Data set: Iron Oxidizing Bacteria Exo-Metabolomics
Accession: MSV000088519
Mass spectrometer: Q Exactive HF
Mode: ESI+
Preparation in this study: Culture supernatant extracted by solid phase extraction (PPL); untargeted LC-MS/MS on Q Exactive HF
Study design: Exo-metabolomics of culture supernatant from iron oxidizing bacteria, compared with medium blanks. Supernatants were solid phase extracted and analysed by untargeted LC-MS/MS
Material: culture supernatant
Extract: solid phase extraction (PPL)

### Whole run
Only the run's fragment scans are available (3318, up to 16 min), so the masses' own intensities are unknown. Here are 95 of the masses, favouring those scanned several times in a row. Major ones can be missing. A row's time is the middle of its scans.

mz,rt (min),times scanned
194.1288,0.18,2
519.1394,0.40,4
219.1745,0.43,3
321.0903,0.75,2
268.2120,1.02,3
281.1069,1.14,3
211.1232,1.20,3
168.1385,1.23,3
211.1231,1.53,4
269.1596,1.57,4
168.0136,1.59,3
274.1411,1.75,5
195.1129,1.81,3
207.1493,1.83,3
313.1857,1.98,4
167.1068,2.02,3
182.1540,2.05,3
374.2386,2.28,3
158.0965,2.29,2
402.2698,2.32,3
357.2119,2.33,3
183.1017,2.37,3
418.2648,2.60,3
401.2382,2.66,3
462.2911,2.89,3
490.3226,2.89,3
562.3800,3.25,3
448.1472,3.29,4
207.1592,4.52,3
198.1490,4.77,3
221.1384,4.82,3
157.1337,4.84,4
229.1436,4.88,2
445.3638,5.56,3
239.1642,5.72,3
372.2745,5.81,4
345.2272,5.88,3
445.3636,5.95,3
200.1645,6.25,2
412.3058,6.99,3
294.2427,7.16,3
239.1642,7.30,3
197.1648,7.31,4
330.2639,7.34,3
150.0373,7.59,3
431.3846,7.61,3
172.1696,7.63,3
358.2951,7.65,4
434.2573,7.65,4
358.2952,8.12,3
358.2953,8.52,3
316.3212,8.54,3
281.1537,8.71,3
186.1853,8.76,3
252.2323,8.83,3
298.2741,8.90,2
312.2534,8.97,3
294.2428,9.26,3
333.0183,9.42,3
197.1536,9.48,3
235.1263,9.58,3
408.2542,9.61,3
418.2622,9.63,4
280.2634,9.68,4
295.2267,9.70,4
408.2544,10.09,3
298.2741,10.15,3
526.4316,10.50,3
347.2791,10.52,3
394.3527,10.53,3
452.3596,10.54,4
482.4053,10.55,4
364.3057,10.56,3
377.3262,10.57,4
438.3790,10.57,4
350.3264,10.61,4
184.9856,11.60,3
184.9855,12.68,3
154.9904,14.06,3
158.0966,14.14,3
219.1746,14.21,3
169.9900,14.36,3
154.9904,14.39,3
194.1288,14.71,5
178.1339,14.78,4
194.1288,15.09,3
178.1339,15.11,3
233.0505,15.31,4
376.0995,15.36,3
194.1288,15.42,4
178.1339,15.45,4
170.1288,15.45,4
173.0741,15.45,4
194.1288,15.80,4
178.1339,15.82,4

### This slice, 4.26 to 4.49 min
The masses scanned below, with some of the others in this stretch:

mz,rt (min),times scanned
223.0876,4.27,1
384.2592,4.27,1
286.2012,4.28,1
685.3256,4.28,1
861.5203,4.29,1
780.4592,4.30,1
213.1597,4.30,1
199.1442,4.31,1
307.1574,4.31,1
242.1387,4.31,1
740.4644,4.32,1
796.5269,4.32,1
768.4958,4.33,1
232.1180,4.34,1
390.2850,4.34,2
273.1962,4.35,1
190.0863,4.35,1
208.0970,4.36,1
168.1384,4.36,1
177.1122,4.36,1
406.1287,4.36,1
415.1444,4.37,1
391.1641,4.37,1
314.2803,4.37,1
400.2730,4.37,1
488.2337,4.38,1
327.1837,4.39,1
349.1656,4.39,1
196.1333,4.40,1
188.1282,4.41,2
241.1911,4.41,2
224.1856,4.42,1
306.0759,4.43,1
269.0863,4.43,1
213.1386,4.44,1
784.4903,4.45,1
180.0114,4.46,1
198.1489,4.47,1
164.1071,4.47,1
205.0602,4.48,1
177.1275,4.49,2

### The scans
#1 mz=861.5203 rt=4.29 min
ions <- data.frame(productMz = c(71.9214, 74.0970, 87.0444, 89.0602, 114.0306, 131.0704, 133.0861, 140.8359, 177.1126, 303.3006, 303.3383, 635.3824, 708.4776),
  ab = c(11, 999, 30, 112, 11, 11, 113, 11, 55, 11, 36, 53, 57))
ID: By mass alone: 133.0861 C6H13O3+, 89.0602 C4H9O2+, 74.0970 C4H12N+.

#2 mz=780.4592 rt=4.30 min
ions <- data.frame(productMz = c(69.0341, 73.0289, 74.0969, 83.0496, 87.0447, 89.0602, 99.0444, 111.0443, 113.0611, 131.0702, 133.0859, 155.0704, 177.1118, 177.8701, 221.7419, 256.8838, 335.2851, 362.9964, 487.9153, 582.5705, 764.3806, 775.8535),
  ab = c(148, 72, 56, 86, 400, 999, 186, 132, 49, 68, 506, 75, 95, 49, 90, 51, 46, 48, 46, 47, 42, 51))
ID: By mass alone: 155.0704 C8H11O3+, 133.0859 C6H13O3+, 131.0702 C6H11O3+, 111.0443 C6H7O2+, 99.0444 C5H7O2+, 89.0602 C4H9O2+, 87.0447 C4H7O2+, 83.0496 C5H7O+, 74.0969 C4H12N+, 73.0289 C3H5O2+, 69.0341 C4H5O+. Commonly read as 133.0859 (polyethylene glycol unit), 89.0602 (polyethylene glycol unit), though other structures fit.

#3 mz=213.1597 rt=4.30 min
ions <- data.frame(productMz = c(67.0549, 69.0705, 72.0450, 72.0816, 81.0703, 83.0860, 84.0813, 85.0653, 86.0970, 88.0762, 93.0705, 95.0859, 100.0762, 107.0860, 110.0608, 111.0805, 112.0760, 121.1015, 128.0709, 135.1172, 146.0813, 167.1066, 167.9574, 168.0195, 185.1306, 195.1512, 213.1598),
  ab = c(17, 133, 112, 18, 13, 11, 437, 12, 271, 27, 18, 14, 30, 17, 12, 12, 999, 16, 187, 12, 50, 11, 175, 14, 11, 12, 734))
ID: Ion formula C11H21N2O2+; adduct and structure open.
Assigned peaks: 69.0705 C5H9+; 72.0450 C3H6NO+; 84.0813 C5H10N+; 86.0970 C5H12N+; 112.0760 C6H10NO+; 128.0709 C6H10NO2+ (C5H11N lost); 213.1598 C11H21N2O2+ (precursor)

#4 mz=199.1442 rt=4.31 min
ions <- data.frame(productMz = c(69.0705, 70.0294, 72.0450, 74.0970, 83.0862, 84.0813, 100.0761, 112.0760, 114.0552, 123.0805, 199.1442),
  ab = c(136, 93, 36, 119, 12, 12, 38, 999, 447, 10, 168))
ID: Ion formula C10H19N2O2+; adduct and structure open. Class: Oxazinanes.
Assigned peaks: 69.0705 C5H9+; 70.0294 C3H4NO+; 74.0970 C4H12N+; 112.0760 C6H10NO+ (C4H9NO lost); 114.0552 C5H8NO2+ (C5H11N lost); 199.1442 C10H19N2O2+ (precursor)

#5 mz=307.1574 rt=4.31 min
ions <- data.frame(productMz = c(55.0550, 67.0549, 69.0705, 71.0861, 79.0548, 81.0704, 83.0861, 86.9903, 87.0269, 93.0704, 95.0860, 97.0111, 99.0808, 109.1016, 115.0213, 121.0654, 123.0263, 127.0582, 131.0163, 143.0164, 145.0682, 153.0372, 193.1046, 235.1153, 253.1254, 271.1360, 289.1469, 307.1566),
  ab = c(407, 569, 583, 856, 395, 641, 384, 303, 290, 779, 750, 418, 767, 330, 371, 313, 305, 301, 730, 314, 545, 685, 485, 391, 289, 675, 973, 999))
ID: Precursor loses H2O to 289.1469, 2 H2O to 271.1360, 3 H2O to 253.1254. By mass alone: 121.0654 C8H9O+, 109.1016 C8H13+, 99.0808 C6H11O+, 95.0860 C7H11+, 93.0704 C7H9+, 83.0861 C6H11+, 81.0704 C6H9+, 79.0548 C6H7+, 71.0861 C5H11+, 69.0705 C5H9+, 67.0549 C5H7+. Tentative formulas, best first: C17H24ClN2O+, score 0.10.

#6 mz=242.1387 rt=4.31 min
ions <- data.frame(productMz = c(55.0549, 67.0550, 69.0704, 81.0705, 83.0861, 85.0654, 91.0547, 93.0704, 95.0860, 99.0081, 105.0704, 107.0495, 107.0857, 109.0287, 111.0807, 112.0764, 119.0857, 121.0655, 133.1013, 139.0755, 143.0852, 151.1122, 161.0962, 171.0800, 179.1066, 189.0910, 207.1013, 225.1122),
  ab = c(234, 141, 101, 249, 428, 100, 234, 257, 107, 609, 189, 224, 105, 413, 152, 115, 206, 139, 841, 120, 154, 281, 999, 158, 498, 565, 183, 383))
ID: Ion formula C12H20NO4+; adduct and structure open.
Assigned peaks: 55.0549 C4H7+; 67.0550 C5H7+; 69.0704 C5H9+; 81.0705 C6H9+; 83.0861 C6H11+; 85.0654 C5H9O+; 91.0547 C7H7+; 93.0704 C7H9+; 95.0860 C7H11+; 99.0081 C4H3O3+; 105.0704 C8H9+; 107.0495 C7H7O+; 107.0857 C8H11+; 109.0287 C6H5O2+; 111.0807 C7H11O+; 119.0857 C9H11+; 121.0655 C8H9O+; 133.1013 C10H13+; 139.0755 C8H11O2+; 143.0852 C11H11+; 151.1122 C10H15O+ (C2H5NO3 lost); 161.0962 C11H13O+; 171.0800 C12H11O+; 179.1066 C11H15O2+ (CH5NO2 lost); 189.0910 C12H13O2+ (2 H2O + NH3 lost); 207.1013 C12H15O3+ (H2O + NH3 lost); 225.1122 C12H17O4+ (NH3 lost)

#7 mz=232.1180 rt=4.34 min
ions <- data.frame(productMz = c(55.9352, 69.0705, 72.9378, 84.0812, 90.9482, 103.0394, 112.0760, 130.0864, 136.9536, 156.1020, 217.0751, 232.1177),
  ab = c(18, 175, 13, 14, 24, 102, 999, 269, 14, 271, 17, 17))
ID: C10H18NO5+; most likely C10H17NO5 as [M+H]+. No structure assigned. Class: Piperidines.
Assigned peaks: 69.0705 C5H9+; 103.0394 C4H7O3+; 112.0760 C6H10NO+; 130.0864 C6H12NO2+; 156.1020 C8H14NO2+ (C2H4O3 lost); 232.1177 C10H18NO5+ (precursor)

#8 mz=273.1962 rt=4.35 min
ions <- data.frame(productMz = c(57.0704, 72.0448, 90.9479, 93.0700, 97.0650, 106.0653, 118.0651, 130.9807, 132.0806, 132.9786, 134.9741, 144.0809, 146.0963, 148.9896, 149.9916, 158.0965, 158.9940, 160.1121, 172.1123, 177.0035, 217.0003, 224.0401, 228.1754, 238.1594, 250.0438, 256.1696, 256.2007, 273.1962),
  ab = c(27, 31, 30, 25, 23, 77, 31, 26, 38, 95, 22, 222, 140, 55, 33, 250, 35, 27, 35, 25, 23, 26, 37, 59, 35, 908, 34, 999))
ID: Ion formula C17H25N2O+; adduct and structure open.
Assigned peaks: 106.0653 C7H8N+; 132.0806 C9H10N+; 144.0809 C10H10N+; 146.0963 C10H12N+; 158.0965 C11H12N+; 228.1754 C16H22N+ (CH3NO lost); 238.1594 C17H20N+ (H2O + NH3 lost); 256.1696 C17H22NO+ (NH3 lost); 273.1962 C17H25N2O+ (precursor)

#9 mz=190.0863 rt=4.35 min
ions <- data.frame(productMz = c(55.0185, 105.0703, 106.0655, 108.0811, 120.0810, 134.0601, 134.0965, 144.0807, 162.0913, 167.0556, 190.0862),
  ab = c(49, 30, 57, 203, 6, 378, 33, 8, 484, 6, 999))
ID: Ion formula C11H12NO2+; adduct and structure open. Class: Benzene and substituted derivatives.
Assigned peaks: 55.0185 C3H3O+; 105.0703 C8H9+ (C3H3NO2 lost); 106.0655 C7H8N+ (C4H4O2 lost); 108.0811 C7H10N+ (C4H2O2 lost); 134.0601 C8H8NO+ (C3H4O lost); 134.0965 C9H12N+ (C2O2 lost); 162.0913 C10H12NO+ (CO lost); 190.0862 C11H12NO2+ (precursor)

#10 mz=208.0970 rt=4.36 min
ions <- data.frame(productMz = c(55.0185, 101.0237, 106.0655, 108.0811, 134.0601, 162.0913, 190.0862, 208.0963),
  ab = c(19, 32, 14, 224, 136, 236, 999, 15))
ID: C11H14NO3+; most likely C11H13NO3 as [M+H]+. No structure assigned.
Assigned peaks: 108.0811 C7H10N+; 134.0601 C8H8NO+ (C3H6O2 lost); 162.0913 C10H12NO+ (CH2O2 lost); 190.0862 C11H12NO2+ (H2O lost); 208.0963 C11H14NO3+ (precursor)

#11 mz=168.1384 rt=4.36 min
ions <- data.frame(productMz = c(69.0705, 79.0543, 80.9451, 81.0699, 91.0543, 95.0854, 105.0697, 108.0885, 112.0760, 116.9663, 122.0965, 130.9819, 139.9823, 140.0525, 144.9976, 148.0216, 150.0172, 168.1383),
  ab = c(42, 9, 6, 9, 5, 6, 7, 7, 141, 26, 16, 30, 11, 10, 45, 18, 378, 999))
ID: Best ion formula, uncertain: C10H18NO+. May be an in-source fragment.

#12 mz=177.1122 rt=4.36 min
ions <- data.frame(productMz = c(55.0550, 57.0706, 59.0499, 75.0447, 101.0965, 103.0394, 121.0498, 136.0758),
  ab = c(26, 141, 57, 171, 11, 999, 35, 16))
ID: Likely (2-butoxyethoxy)acetic acid, CCCCOCCOCC(=O)O (C8H16O4, [M+H]+). Class: Carboxylic acids and derivatives.
Chance of each structure for C8H16O4 [M+H]+: 0.72 (2-butoxyethoxy)acetic acid, CCCCOCCOCC(=O)O; 0.28 something else
Assigned peaks: 57.0706 C4H9+ (*CCCC); 59.0499 C3H7O+; 75.0447 C3H7O2+; 103.0394 C4H7O3+ (*CCOCC(=O)O)

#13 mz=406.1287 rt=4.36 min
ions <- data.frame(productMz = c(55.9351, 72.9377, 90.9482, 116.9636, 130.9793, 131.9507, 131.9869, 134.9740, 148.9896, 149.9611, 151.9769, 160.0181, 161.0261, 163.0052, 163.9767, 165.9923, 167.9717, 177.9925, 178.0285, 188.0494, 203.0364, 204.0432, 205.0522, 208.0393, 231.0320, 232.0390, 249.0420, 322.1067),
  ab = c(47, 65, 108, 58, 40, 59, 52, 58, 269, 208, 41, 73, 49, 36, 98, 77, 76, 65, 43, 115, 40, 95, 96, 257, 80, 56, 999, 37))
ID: Probably not a sample metabolite as such: iron adduct ion, FeC16H30O8+.

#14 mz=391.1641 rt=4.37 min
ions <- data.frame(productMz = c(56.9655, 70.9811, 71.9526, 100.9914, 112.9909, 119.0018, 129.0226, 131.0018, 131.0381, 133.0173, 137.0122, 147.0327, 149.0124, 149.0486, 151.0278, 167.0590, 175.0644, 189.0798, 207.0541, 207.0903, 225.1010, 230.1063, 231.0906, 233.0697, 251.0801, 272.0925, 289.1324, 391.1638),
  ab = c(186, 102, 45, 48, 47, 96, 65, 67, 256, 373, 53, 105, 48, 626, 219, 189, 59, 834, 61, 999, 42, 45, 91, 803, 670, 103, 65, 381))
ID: Probably not a sample metabolite as such: calcium adduct ion, CaC16H31O8+.

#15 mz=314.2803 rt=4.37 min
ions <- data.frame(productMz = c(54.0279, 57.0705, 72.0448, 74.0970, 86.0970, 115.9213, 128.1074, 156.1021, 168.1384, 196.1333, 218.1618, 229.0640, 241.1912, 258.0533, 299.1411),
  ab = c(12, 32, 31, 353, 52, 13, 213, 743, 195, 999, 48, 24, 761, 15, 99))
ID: Tentative formulas, best first: C17H36N3O2+, score 0.72. Top candidate: [M+H]+ of C17H35N3O2. Under C17H36N3O2+: fragments: 241.1912 C13H25N2O2+, 168.1384 C10H18NO+, 156.1021 C8H14NO2+, 128.1074 C7H14NO+, 86.0970 C5H12N+, 74.0970 C4H12N+.

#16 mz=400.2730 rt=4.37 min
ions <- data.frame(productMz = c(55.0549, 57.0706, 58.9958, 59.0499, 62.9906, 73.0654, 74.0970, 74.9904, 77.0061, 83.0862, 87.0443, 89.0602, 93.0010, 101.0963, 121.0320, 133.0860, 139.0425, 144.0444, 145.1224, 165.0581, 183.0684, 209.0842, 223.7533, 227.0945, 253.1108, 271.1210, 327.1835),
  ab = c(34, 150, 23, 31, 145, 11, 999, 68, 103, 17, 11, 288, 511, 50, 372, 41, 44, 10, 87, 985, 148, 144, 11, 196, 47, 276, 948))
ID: By mass alone: 145.1224 C8H17O2+, 101.0963 C6H13O+, 89.0602 C4H9O2+, 74.0970 C4H12N+. Commonly read as 89.0602 (polyethylene glycol unit), though other structures fit.

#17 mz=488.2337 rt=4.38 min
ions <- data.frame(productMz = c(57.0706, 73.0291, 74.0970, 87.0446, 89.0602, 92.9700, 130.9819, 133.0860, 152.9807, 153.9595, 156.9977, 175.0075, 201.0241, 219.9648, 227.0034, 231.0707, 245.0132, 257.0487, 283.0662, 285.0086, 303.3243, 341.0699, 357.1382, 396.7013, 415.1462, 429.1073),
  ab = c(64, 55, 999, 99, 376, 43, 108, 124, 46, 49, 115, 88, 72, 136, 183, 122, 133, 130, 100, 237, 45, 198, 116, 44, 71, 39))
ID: By mass alone: 133.0860 C6H13O3+, 89.0602 C4H9O2+, 87.0446 C4H7O2+, 74.0970 C4H12N+, 73.0291 C3H5O2+, 57.0706 C4H9+. Commonly read as 89.0602 (polyethylene glycol unit), though other structures fit.

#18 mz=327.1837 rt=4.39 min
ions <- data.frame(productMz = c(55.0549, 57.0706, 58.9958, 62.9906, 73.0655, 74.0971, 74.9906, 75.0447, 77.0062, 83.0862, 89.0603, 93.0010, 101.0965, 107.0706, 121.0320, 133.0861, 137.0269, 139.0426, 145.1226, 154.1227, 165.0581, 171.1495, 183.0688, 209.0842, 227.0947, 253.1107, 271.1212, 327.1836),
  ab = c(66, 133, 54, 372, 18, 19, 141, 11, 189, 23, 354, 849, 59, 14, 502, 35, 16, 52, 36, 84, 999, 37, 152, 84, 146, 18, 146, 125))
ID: Best ion formula, uncertain: C14H31O6S+.
Assigned peaks: 55.0549 C4H7+; 57.0706 C4H9+; 58.9958 C2H3S+; 62.9906 CH3OS+; 74.9906 C2H3OS+; 77.0062 C2H5OS+; 89.0603 C4H9O2+; 93.0010 C2H5O2S+; 101.0965 C6H13O+; 121.0320 C4H9O2S+; 139.0426 C4H11O3S+; 165.0581 C6H13O3S+; 183.0688 C6H15O4S+; 209.0842 C8H17O4S+; 227.0947 C8H19O5S+; 271.1212 C10H23O6S+ (C4H8 lost); 327.1836 C14H31O6S+ (precursor)

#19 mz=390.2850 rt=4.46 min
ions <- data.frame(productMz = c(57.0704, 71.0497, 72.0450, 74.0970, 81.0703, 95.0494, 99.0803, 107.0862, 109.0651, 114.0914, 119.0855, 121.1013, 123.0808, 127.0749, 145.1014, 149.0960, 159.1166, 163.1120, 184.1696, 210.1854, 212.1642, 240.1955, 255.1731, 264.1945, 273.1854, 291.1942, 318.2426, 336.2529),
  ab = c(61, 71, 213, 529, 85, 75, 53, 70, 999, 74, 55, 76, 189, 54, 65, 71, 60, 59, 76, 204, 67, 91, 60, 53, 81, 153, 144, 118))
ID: C20H40NO6+; most likely C20H39NO6 as [M+H]+. No structure assigned.
Assigned peaks: 57.0704 C4H9+; 71.0497 C4H7O+; 72.0450 C3H6NO+; 74.0970 C4H12N+; 81.0703 C6H9+; 95.0494 C6H7O+; 99.0803 C6H11O+; 107.0862 C8H11+; 109.0651 C7H9O+; 114.0914 C6H12NO+; 119.0855 C9H11+; 121.1013 C9H13+; 123.0808 C8H11O+; 127.0749 C7H11O2+; 145.1014 C11H13+; 149.0960 C10H13O+; 159.1166 C12H15+; 163.1120 C11H15O+; 184.1696 C11H22NO+; 210.1854 C13H24NO+; 212.1642 C12H22NO2+; 273.1854 C18H25O2+

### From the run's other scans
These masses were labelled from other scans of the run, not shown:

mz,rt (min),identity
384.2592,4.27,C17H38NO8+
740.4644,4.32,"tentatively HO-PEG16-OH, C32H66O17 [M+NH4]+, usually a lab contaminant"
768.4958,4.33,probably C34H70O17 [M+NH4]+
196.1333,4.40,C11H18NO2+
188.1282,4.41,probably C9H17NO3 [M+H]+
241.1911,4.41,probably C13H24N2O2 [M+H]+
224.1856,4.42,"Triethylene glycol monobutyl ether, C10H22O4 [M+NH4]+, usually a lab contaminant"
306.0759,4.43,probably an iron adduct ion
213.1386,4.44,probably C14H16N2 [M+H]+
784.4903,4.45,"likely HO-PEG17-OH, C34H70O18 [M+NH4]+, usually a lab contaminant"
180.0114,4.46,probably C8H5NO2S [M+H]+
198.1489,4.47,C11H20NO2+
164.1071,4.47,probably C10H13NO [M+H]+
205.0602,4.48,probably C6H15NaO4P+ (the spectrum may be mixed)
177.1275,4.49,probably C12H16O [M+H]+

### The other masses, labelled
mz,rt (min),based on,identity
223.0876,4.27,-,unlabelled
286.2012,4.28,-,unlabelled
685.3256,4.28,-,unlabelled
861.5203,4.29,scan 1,unlabelled
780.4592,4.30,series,"likely a PEG-type polymer or detergent, in a series with steps of C2H4O"
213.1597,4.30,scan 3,C11H21N2O2+
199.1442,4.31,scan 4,C10H19N2O2+
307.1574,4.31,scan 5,unlabelled
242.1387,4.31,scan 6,C12H20NO4+
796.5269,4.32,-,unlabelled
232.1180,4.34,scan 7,probably C10H17NO5 [M+H]+
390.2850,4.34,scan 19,probably C20H39NO6 [M+H]+
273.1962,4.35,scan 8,C17H25N2O+
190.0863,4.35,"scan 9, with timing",probably [M+H-H2O]+ of the molecule that gives 208.0970 (C11H13NO3)
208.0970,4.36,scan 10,probably C11H13NO3 [M+H]+
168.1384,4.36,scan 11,tentatively C10H18NO+
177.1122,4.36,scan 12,"likely (2-butoxyethoxy)acetic acid, C8H16O4 [M+H]+, usually a lab contaminant"
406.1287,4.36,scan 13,probably an iron adduct ion
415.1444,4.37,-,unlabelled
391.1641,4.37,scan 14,probably a calcium adduct ion
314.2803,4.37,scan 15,unlabelled
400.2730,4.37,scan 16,unlabelled
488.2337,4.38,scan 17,unlabelled
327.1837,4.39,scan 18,tentatively C14H31O6S+
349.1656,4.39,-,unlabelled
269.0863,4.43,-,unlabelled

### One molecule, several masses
- At 4.36 min, 2 masses probably come from one molecule, C11H13NO3: 208.0970 [M+H]+ and 190.0863 [M+H-H2O]+.